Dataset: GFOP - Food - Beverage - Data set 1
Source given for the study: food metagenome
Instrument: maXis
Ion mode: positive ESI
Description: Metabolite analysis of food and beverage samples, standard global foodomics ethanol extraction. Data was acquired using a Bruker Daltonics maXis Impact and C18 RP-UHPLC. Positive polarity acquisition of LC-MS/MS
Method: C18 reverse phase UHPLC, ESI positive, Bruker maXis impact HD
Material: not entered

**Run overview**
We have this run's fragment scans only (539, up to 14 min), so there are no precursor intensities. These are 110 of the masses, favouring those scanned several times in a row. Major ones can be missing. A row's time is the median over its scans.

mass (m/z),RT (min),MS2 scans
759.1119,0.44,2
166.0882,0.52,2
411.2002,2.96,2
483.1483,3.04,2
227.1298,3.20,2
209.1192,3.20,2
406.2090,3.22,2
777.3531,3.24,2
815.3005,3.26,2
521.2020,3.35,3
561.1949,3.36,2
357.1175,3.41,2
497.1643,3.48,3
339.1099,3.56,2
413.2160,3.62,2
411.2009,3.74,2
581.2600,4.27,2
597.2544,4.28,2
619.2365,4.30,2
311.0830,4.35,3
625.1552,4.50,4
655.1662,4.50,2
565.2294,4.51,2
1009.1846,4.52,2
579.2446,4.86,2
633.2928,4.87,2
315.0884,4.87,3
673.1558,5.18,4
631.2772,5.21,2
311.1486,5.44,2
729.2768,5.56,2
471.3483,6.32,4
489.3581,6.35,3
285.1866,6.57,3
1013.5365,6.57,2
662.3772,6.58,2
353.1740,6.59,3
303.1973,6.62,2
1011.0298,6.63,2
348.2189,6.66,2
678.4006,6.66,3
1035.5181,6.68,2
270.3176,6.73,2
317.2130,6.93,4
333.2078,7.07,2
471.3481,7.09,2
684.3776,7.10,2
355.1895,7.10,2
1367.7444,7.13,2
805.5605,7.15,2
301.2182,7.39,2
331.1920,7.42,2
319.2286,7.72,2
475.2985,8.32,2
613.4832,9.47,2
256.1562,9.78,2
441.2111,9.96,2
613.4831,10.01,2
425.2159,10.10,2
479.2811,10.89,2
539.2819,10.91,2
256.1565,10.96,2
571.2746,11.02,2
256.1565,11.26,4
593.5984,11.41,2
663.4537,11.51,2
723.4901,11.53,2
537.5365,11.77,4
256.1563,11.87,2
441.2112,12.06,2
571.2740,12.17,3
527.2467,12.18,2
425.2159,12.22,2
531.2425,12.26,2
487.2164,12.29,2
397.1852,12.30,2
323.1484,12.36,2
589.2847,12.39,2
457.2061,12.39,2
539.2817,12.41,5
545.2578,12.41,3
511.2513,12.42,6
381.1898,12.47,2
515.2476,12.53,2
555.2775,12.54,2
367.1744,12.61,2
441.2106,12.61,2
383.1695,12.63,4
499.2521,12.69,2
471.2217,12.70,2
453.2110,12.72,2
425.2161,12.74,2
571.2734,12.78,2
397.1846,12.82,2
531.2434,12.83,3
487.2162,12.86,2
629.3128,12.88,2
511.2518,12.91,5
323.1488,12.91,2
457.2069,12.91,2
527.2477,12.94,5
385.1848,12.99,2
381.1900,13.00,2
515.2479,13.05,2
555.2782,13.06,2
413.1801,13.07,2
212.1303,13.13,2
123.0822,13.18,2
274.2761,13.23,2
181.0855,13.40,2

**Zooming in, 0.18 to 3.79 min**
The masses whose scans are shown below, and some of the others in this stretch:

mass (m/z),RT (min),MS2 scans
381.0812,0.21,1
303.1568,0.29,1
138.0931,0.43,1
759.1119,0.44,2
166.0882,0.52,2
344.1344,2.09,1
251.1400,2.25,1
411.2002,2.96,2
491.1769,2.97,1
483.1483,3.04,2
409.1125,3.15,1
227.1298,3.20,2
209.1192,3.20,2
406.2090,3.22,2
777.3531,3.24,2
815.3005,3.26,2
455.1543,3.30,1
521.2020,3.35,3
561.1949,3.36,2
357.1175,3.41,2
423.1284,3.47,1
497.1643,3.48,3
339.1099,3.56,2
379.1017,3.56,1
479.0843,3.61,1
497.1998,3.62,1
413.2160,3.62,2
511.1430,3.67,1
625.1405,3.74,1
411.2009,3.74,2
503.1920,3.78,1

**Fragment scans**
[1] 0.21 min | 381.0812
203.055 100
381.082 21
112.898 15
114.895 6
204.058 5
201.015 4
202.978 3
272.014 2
Tentative composition C15H18NaO10+. This scan alone may not settle the call. Estimated probability 0.88.

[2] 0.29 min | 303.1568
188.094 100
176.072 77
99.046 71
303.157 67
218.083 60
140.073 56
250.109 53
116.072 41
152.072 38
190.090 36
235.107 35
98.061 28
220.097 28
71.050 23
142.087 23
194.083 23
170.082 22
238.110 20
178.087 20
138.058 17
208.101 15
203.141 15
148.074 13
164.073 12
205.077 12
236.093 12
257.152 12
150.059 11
[M+H]+ of C13H22N2O6; best candidate, uncertain: Mycosporine glutaminol, COC1=C(NC(CO)CCC(N)=O)CC(O)(CO)CC1=O. Estimated probability 0.60. Class: Carboxylic acids and derivatives.
Assigned peaks: 303.157: precursor; 257.152: C12H21N2O4+ (CH2O2 lost); 250.109: C13H16NO4+ (2 H2O + NH3 lost); 238.110: C12H16NO4+; 236.093: C12H14NO4+; 218.083: C12H12NO3+; 208.101: C11H14NO3+; 203.141: C9H19N2O3+ (C4H4O3 lost); 194.083: C10H12NO3+; 190.090: C11H12NO2+; 188.094: C8H14NO4+ (C5H9NO2 lost); 178.087: C10H12NO2+; 176.072: C10H10NO2+; 170.082: C8H12NO3+ (C5H11NO3 lost); 164.073: C9H10NO2+; 152.072: C8H10NO2+ (C5H13NO4 lost); 142.087: C7H12NO2+ (C6H11NO4 lost); 140.073: C7H10NO2+ (C6H13NO4 lost); 138.058: C7H8NO2+ (C6H15NO4 lost); 116.072: C5H10NO2+ (C8H13NO4 lost); 99.046: C5H7O2+; 98.061: C5H8NO+; 71.050: C4H7O+
Chance of each structure for C13H22N2O6 [M+H]+: Mycosporine glutaminol, COC1=C(NC(CO)CCC(N)=O)CC(O)(CO)CC1=O 0.60; Mycosporine-ornithine, COC1=C(NCCCC(N)C(=O)O)CC(O)(CO)CC1=O 0.07; other 0.33

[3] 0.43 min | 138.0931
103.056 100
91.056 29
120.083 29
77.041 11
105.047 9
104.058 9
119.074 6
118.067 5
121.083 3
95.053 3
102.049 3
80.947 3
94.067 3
Likely Phenylethanolamine, NCC(O)c1ccccc1 (C8H11NO, [M+H]+). Estimated probability 0.78. Class: Organonitrogen compounds.
Assigned peaks: 120.083: C8H10N+ (H2O lost); 103.056: C8H7+ (H2O + NH3 lost); 91.056: C7H7+ benzyl/tropylium; 77.041: C6H5+ phenyl
Chance of each structure for C8H11NO [M+H]+: Phenylethanolamine, NCC(O)c1ccccc1 0.78; other 0.22

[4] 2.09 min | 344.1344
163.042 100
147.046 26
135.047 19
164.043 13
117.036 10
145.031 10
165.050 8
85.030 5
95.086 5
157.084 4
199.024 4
C15H22NO8+; most likely C15H18O8 as [M+NH4]+. No structure assigned. Estimated probability 0.89.
Assigned peaks: 199.024: C8H7O6+ (C7H15NO2 lost); 163.042: C9H7O3+ (C6H15NO5 lost); 147.046: C9H7O2+ (C6H15NO6 lost); 145.031: C9H5O2+; 135.047: C8H7O2+; 117.036: C8H5O+; 95.086: C7H11+; 85.030: C4H5O2+

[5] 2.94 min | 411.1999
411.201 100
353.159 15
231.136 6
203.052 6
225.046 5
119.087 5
Tentative composition C19H32NaO8+. Estimated probability 0.61.
Assigned peaks: 411.201: precursor; 231.136: C13H20NaO2+ (C6H12O6 lost); 119.087: C9H11+

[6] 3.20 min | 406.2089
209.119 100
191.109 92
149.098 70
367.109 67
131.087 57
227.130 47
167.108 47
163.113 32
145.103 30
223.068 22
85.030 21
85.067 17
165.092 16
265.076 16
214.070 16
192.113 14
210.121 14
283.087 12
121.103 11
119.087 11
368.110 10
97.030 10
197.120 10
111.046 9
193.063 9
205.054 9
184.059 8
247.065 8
[M+NH4]+ of C18H28O9; probably 12:4+3O fatty acyl hexoside, O=C(O)CC1CCC(=O)C1CC=CCCOC1OC(CO)C(O)C(O)C1O or a near isomer. Estimated probability 0.71.
Assigned peaks: 227.130: C12H19O4+ (C6H13NO5 lost); 209.119: C12H17O3+ (C6H15NO6 lost); 197.120: C11H17O3+; 191.109: C12H15O2+; 167.108: C10H15O2+; 165.092: C10H13O2+; 163.113: C11H15O+; 149.098: C10H13O+; 145.103: C11H13+; 131.087: C10H11+; 121.103: C9H13+; 119.087: C9H11+; 111.046: C6H7O2+; 97.030: C5H5O2+; 85.067: C5H9O+; 85.030: C4H5O2+
Chance of each structure for C18H28O9 [M+NH4]+: 12:4+3O fatty acyl hexoside, O=C(O)CC1CCC(=O)C1CC=CCCOC1OC(CO)C(O)C(O)C1O 0.11; CC=CC(CC1C(=O)CCC1CC(=O)O)OC1OC(CO)C(O)C(O)C1O 0.06; beta-Glucopyranosyl-11-hydroxyjasmonic acid, CC(C=CCC1C(=O)CCC1CC(=O)O)OC1OC(CO)C(O)C(O)C1O 0.04; O=C(O)CC1CCC(=O)C1CC=CCCOC1C(CO)OC(O)C(O)C1O 0.03; other 0.76

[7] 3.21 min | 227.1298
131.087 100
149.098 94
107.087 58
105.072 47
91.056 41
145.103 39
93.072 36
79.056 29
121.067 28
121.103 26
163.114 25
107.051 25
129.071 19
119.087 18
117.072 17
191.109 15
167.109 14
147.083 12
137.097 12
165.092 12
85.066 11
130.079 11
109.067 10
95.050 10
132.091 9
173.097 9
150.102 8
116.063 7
[M+H]+ of C12H18O4; best candidate, uncertain: 12-hydroxyjasmonic acid, O=C(O)CC1CCC(=O)C1CC=CCCO. Estimated probability 0.54.
Assigned peaks: 191.109: C12H15O2+ (2 H2O lost); 173.097: C12H13O+ (3 H2O lost); 167.109: C10H15O2+ (C2H4O2 lost); 165.092: C10H13O2+ (C2H6O2 lost); 163.114: C11H15O+ (CH2O2 + H2O lost); 149.098: C10H13O+ (C2H6O3 lost); 147.083: C10H11O+; 145.103: C11H13+; 137.097: C9H13O+ (C3H6O3 lost); 131.087: C10H11+; 129.071: C10H9+; 121.103: C9H13+ (C3H6O4 lost); 121.067: C8H9O+ (C4H10O3 lost); 119.087: C9H11+ (C3H8O4 lost); 117.072: C9H9+; 109.067: C7H9O+ (C5H10O3 lost); 107.087: C8H11+ (C4H8O4 lost); 107.051: C7H7O+ (C5H12O3 lost); 105.072: C8H9+ (C4H10O4 lost); 95.050: C6H7O+ (C6H12O3 lost); 93.072: C7H9+ (C5H10O4 lost); 91.056: C7H7+ (C5H12O4 lost); 85.066: C5H9O+ (C7H10O3 lost); 79.056: C6H7+ (C6H12O4 lost)
Chance of each structure for C12H18O4 [M+H]+: 12-hydroxyjasmonic acid, O=C(O)CC1CCC(=O)C1CC=CCCO 0.54; 4'-hydroxyjasmonic acid, CC(O)C=CCC1C(=O)CCC1CC(=O)O 0.07; 8-hydroxyjasmonic acid, CCC=CC(O)C1C(=O)CCC1CC(=O)O 0.03; other 0.36

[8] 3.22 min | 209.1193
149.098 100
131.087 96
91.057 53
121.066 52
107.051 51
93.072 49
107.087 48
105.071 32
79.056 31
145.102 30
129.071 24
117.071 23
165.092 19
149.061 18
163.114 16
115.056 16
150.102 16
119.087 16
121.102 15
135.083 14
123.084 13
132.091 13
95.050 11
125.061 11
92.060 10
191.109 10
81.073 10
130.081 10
Comes out with scan 7, and together they fit one molecule, C12H18O4, as [M+H]+ there and [M+H-H2O]+ here. That would make the ion C12H17O3+.
Assigned peaks: 191.109: C12H15O2+ (H2O lost); 165.092: C10H13O2+ (C2H4O lost); 163.114: C11H15O+ (CH2O2 lost); 149.098: C10H13O+ (C2H4O2 lost); 149.061: C9H9O2+ (C3H8O lost); 145.102: C11H13+ (CH2O2 + H2O lost); 135.083: C9H11O+ (C3H6O2 lost); 131.087: C10H11+ (C2H6O3 lost); 129.071: C10H9+; 125.061: C7H9O2+ (C5H8O lost); 121.102: C9H13+ (C3H4O3 lost); 121.066: C8H9O+ (C4H8O2 lost); 119.087: C9H11+ (C3H6O3 lost); 117.071: C9H9+ (C3H8O3 lost); 115.056: C9H7+; 107.087: C8H11+ (C4H6O3 lost); 107.051: C7H7O+ (C5H10O2 lost); 105.071: C8H9+ (C4H8O3 lost); 95.050: C6H7O+ (C6H10O2 lost); 93.072: C7H9+ (C5H8O3 lost); 91.057: C7H7+ (C5H10O3 lost); 81.073: C6H9+ (C6H8O3 lost); 79.056: C6H7+ (C6H10O3 lost)

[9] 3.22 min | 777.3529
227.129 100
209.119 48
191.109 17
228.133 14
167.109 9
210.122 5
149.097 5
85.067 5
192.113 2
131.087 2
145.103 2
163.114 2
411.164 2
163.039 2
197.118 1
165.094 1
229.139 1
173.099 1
Appears at about the same time as scan 6, and together they fit one molecule, C18H28O9, as [M+NH4]+ there and [2M+H]+ here. That would make the ion C36H57O18+.
Assigned peaks: 227.129: C12H19O4+; 209.119: C12H17O3+; 191.109: C12H15O2+; 167.109: C10H15O2+; 149.097: C10H13O+; 85.067: C5H9O+

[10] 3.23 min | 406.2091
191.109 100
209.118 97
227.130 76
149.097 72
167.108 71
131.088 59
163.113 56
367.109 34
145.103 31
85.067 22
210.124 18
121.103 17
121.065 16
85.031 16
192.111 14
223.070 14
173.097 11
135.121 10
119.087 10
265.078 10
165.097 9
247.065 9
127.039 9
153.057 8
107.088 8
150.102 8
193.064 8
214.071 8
[M+NH4]+ of C18H28O9; probably 12:4+3O fatty acyl hexoside, O=C(O)CC1CCC(=O)C1CC=CCCOC1OC(CO)C(O)C(O)C1O or a near isomer. Estimated probability 0.70.
Assigned peaks: 227.130: C12H19O4+ (C6H13NO5 lost); 214.071: C9H12NO5+ (C9H20O4 lost); 209.118: C12H17O3+ (C6H15NO6 lost); 191.109: C12H15O2+; 173.097: C12H13O+; 167.108: C10H15O2+; 163.113: C11H15O+; 153.057: C8H9O3+; 149.097: C10H13O+; 145.103: C11H13+; 131.088: C10H11+; 127.039: C6H7O3+; 121.103: C9H13+; 121.065: C8H9O+; 119.087: C9H11+; 107.088: C8H11+; 85.067: C5H9O+; 85.031: C4H5O2+
Chance of each structure for C18H28O9 [M+NH4]+: 12:4+3O fatty acyl hexoside, O=C(O)CC1CCC(=O)C1CC=CCCOC1OC(CO)C(O)C(O)C1O 0.33; beta-Glucopyranosyl-11-hydroxyjasmonic acid, CC(C=CCC1C(=O)CCC1CC(=O)O)OC1OC(CO)C(O)C(O)C1O 0.09; O=C(O)CC1CCC(=O)C1CC=CCCOC1C(CO)OC(O)C(O)C1O 0.06; CC(C=CCC1C(=O)CCC1CC(=O)O)OC1(O)C(CO)OCC(O)C1O 0.03; other 0.49

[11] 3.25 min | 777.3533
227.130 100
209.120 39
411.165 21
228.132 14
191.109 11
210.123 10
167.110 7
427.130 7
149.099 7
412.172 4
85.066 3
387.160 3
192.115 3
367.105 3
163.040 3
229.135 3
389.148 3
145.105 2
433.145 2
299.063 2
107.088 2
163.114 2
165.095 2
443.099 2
Appears at about the same time as scan 6, and together they fit one molecule, C18H28O9, as [M+NH4]+ there and [2M+H]+ here. The ion is then C36H57O18+.
Assigned peaks: 227.130: C12H19O4+; 209.120: C12H17O3+; 191.109: C12H15O2+; 167.110: C10H15O2+; 149.099: C10H13O+

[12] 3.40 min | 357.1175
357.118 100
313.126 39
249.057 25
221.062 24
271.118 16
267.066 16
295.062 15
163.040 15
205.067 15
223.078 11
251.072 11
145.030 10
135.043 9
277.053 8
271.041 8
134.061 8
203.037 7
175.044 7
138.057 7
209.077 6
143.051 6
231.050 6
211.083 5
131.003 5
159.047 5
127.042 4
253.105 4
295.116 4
Tentative composition C16H21O9+. This scan alone may not settle the call.

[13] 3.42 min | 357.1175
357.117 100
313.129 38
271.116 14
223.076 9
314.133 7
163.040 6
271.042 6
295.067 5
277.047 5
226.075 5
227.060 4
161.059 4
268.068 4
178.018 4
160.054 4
C14H22NaO9+; most likely C14H22O9 as [M+Na]+. No structure assigned. This scan alone may not settle the call. Estimated probability 0.85.
Assigned peaks: 357.117: precursor; 313.129: C13H22NaO7+ (CO2 lost); 271.116: C11H20NaO6+ (C3H2O3 lost); 271.042: C9H12NaO8+ (C5H10O lost); 163.040: C9H7O3+; 161.059: C8H10NaO2+ (C6H12O7 lost)

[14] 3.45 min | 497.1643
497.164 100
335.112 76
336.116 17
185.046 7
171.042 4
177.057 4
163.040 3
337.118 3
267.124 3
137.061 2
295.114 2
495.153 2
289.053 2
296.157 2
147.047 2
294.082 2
C21H30NaO12+; most likely C21H30O12 as [M+Na]+. No structure assigned. This scan alone may not settle the call. Estimated probability 0.77.
Assigned peaks: 497.164: precursor; 335.112: C15H20NaO7+ (C6H10O5 lost); 185.046: C8H9O5+; 177.057: C10H9O3+; 171.042: C9H8NaO2+

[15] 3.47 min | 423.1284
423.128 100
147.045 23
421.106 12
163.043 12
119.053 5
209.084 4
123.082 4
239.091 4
[M+Na]+ of C18H24O10; a weak lead is Regaloside A, O=C(C=Cc1ccc(O)cc1)OCC(O)COC1OC(CO)C(O)C(O)C1O or something close to it. This scan alone may not settle the call. Estimated probability 0.58.
Assigned peaks: 423.128: precursor; 147.045: C9H7O2+; 123.082: C8H11O+
Chance of each structure for C18H24O10 [M+Na]+: Regaloside A, O=C(C=Cc1ccc(O)cc1)OCC(O)COC1OC(CO)C(O)C(O)C1O 0.12; Regaloside H, O=C(C=Cc1ccc(O)cc1)OC(CO)COC1OC(CO)C(O)C(O)C1O 0.05; Regaloside D, O=C(C=Cc1ccc(O)cc1)OCC(CO)OC1OC(CO)C(O)C(O)C1O 0.04; other 0.79

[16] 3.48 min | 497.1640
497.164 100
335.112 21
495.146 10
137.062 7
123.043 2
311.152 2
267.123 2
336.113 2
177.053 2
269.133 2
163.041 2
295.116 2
C21H30NaO12+; most likely C21H30O12 as [M+Na]+. No structure assigned. Estimated probability 0.80.
Assigned peaks: 497.164: precursor; 335.112: C15H20NaO7+ (C6H10O5 lost); 295.116: C13H20NaO6+; 177.053: C8H10NaO3+; 163.041: C9H7O3+

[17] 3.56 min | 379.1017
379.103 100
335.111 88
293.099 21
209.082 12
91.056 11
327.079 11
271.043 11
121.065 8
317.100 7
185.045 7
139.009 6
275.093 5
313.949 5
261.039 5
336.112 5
[M+Na]+ of C16H20O9; a weak lead is O=C(O)CC(=O)OCC1OC(OCc2ccccc2)C(O)C(O)C1O or something close to it. This scan alone may not settle the call. Estimated probability 0.52.
Assigned peaks: 379.103: precursor; 335.111: C15H20NaO7+ (CO2 lost); 317.100: C15H18NaO6+ (CH2O3 lost); 293.099: C13H18NaO6+ (C3H2O3 lost); 271.043: C9H12NaO8+ (C7H8O lost); 261.039: C11H10NaO6+ (C5H10O3 lost); 91.056: C7H7+

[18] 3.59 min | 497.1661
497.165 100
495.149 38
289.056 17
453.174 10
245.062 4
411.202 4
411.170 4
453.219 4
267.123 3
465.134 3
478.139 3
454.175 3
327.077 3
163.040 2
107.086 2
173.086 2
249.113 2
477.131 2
The ion is C21H30NaO12+. This scan alone may not settle the call.

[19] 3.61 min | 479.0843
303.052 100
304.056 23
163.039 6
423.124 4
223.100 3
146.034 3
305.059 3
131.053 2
[M+H]+ of C21H18O13; a weak lead is Quercetin-3-O-glucuronide, O=C(O)C1OC(Oc2c(-c3ccc(O)c(O)c3)oc3cc(O)cc(O)c3c2=O)C(O)C(O)C1O or something close to it. Estimated probability 0.57.
Assigned peaks: 303.052: C15H11O7+ (C6H8O6 lost); 163.039: C9H7O3+
Chance of each structure for C21H18O13 [M+H]+: Quercetin-3-O-glucuronide, O=C(O)C1OC(Oc2c(-c3ccc(O)c(O)c3)oc3cc(O)cc(O)c3c2=O)C(O)C(O)C1O 0.10; Quercetin 7-glucuronide, O=C(O)C1OC(Oc2cc(O)c3c(=O)c(O)c(-c4ccc(O)c(O)c4)oc3c2)C(O)C(O)C1O 0.04; other 0.86

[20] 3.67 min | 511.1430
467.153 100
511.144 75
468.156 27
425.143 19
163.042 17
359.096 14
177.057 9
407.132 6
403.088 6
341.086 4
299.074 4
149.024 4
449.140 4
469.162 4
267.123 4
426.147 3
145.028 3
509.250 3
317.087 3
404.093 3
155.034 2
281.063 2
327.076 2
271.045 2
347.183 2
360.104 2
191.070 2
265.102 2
Tentative composition C23H27O13+. This scan alone may not settle the call.

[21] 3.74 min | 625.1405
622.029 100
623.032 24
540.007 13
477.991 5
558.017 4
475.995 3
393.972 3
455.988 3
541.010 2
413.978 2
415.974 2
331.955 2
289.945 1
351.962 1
Tentative composition C27H29O17+. This scan alone may not settle the call. Much of the strong signal is not assigned to this ion.

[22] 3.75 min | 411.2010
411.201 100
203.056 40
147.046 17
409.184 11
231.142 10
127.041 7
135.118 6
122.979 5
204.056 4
C19H32NaO8+; most likely C19H32O8 as [M+Na]+. No structure assigned. Estimated probability 0.88.
Assigned peaks: 411.201: precursor; 147.046: C9H7O2+; 127.041: C6H7O3+

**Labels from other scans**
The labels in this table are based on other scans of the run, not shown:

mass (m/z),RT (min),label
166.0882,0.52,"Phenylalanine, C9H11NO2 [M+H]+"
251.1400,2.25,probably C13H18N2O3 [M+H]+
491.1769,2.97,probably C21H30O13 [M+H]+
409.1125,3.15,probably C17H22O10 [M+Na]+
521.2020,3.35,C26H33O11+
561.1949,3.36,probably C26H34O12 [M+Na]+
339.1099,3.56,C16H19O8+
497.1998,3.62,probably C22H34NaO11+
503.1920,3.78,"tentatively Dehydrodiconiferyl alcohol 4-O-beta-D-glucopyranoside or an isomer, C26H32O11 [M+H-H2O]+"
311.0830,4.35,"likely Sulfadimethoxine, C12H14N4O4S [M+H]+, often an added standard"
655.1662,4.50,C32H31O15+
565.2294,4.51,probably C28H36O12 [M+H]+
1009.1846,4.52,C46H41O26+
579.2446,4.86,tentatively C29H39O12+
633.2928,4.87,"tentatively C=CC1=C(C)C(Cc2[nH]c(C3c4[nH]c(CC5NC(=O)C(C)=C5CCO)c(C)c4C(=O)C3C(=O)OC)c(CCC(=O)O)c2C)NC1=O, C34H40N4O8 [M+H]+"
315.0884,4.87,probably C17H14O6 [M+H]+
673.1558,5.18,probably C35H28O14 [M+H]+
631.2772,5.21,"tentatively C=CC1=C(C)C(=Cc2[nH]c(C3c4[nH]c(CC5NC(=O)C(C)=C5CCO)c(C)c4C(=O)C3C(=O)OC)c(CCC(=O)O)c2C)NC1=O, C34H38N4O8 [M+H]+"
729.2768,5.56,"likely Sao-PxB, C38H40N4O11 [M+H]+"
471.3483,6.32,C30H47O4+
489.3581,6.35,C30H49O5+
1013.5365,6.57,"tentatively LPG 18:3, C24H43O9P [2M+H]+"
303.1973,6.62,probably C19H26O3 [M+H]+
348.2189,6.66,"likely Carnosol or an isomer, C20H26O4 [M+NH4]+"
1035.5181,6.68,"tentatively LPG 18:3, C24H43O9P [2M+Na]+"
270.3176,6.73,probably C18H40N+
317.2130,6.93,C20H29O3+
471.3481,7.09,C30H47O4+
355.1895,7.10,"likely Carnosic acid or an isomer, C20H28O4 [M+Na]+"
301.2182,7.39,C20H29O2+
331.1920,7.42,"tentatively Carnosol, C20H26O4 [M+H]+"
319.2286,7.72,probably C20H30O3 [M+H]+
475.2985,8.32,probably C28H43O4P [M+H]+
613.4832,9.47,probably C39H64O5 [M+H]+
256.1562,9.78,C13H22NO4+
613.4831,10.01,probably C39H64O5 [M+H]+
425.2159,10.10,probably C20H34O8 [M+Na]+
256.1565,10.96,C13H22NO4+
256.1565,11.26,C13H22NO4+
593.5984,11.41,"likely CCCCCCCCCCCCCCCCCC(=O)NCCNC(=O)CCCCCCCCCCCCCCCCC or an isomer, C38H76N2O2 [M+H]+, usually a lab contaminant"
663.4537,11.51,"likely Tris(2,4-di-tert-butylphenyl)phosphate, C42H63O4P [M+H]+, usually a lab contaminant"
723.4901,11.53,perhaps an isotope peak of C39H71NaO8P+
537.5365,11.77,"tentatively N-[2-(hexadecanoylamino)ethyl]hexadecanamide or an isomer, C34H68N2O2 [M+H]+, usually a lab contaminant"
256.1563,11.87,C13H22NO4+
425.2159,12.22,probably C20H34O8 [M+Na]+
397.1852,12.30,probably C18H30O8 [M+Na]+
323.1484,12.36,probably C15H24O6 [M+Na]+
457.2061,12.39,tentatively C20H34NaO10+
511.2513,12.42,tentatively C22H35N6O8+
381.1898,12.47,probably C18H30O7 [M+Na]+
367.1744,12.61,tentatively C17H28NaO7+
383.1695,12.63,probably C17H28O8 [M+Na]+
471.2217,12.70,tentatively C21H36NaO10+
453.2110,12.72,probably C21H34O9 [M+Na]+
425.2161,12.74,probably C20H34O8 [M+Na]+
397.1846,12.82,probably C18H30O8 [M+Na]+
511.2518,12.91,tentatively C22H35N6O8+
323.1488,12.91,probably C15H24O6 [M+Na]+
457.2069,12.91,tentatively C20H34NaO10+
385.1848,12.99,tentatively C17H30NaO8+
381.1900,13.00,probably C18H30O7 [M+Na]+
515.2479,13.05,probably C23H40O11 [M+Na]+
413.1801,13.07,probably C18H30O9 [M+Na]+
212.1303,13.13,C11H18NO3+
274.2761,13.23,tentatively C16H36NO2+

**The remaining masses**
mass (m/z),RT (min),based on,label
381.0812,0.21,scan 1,tentatively C15H18NaO10+
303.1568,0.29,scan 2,"tentatively Mycosporine glutaminol, C13H22N2O6 [M+H]+"
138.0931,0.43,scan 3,"likely Phenylethanolamine, C8H11NO [M+H]+"
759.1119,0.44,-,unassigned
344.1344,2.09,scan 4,probably C15H18O8 [M+NH4]+
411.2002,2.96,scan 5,tentatively C19H32NaO8+
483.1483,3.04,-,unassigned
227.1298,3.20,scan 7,"tentatively 12-hydroxyjasmonic acid, C12H18O4 [M+H]+"
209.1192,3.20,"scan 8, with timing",probably [M+H-H2O]+ of the molecule that gives 227.1298 (tentatively 12-hydroxyjasmonic acid)
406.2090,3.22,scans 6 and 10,"likely 12:4+3O fatty acyl hexoside or an isomer, C18H28O9 [M+NH4]+"
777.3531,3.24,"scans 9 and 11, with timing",probably [2M+H]+ of the molecule that gives 406.2090 (likely 12:4+3O fatty acyl hexoside or an isomer)
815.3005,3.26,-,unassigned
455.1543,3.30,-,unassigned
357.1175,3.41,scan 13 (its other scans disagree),probably C14H22O9 [M+Na]+
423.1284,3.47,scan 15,"tentatively Regaloside A or an isomer, C18H24O10 [M+Na]+"
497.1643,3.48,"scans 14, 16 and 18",probably C21H30O12 [M+Na]+
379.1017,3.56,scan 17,"tentatively O=C(O)CC(=O)OCC1OC(OCc2ccccc2)C(O)C(O)C1O or an isomer, C16H20O9 [M+Na]+"
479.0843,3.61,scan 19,"tentatively Quercetin-3-O-glucuronide or an isomer, C21H18O13 [M+H]+"
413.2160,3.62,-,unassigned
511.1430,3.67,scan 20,tentatively C23H27O13+
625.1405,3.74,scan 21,tentatively C27H29O17+ (the spectrum may be mixed)
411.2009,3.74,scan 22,probably C19H32O8 [M+Na]+
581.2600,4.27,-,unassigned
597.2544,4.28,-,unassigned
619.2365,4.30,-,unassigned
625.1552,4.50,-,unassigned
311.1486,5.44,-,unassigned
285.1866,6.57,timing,probably [M+H-H2O]+ of the molecule that gives 303.1973 (C19H26O3)
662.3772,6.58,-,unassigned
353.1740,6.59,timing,probably [M+Na]+ of the molecule that gives 348.2189 (likely Carnosol or an isomer)
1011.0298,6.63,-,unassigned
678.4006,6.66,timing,probably [2M+NH4]+ of the molecule that gives 348.2189 (likely Carnosol or an isomer)
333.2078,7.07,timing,probably [M+H]+ of the molecule that gives 355.1895 (likely Carnosic acid or an isomer)
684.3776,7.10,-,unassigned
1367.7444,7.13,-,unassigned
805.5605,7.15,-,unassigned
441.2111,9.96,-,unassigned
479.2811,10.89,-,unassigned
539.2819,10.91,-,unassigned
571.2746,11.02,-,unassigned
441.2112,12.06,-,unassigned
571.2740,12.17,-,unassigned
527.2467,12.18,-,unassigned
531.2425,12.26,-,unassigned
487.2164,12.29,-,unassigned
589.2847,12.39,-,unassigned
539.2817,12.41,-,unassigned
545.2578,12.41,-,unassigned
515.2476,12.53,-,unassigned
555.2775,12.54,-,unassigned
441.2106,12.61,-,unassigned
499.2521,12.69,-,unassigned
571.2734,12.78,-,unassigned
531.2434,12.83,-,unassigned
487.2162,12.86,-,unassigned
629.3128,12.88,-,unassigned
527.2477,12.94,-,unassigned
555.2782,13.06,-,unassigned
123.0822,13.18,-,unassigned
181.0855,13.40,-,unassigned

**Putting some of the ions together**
- At 3.20 min, 2 masses probably come from one molecule, tentatively 12-hydroxyjasmonic acid (C12H18O4): 227.1298 [M+H]+ and 209.1192 [M+H-H2O]+.
- At 3.22 min, 2 masses probably come from one molecule, likely 12:4+3O fatty acyl hexoside or an isomer (C18H28O9): 406.2090 [M+NH4]+ and 777.3531 [2M+H]+.
- At 6.62 min, 2 masses probably come from one molecule, C19H26O3: 303.1973 [M+H]+ and 285.1866 [M+H-H2O]+.
- At 6.66 min, 3 masses probably come from one molecule, likely Carnosol or an isomer (C20H26O4): 348.2189 [M+NH4]+, 353.1740 [M+Na]+ and 678.4006 [2M+NH4]+.
- At 7.10 min, 2 masses probably come from one molecule, likely Carnosic acid or an isomer (C20H28O4): 355.1895 [M+Na]+ and 333.2078 [M+H]+.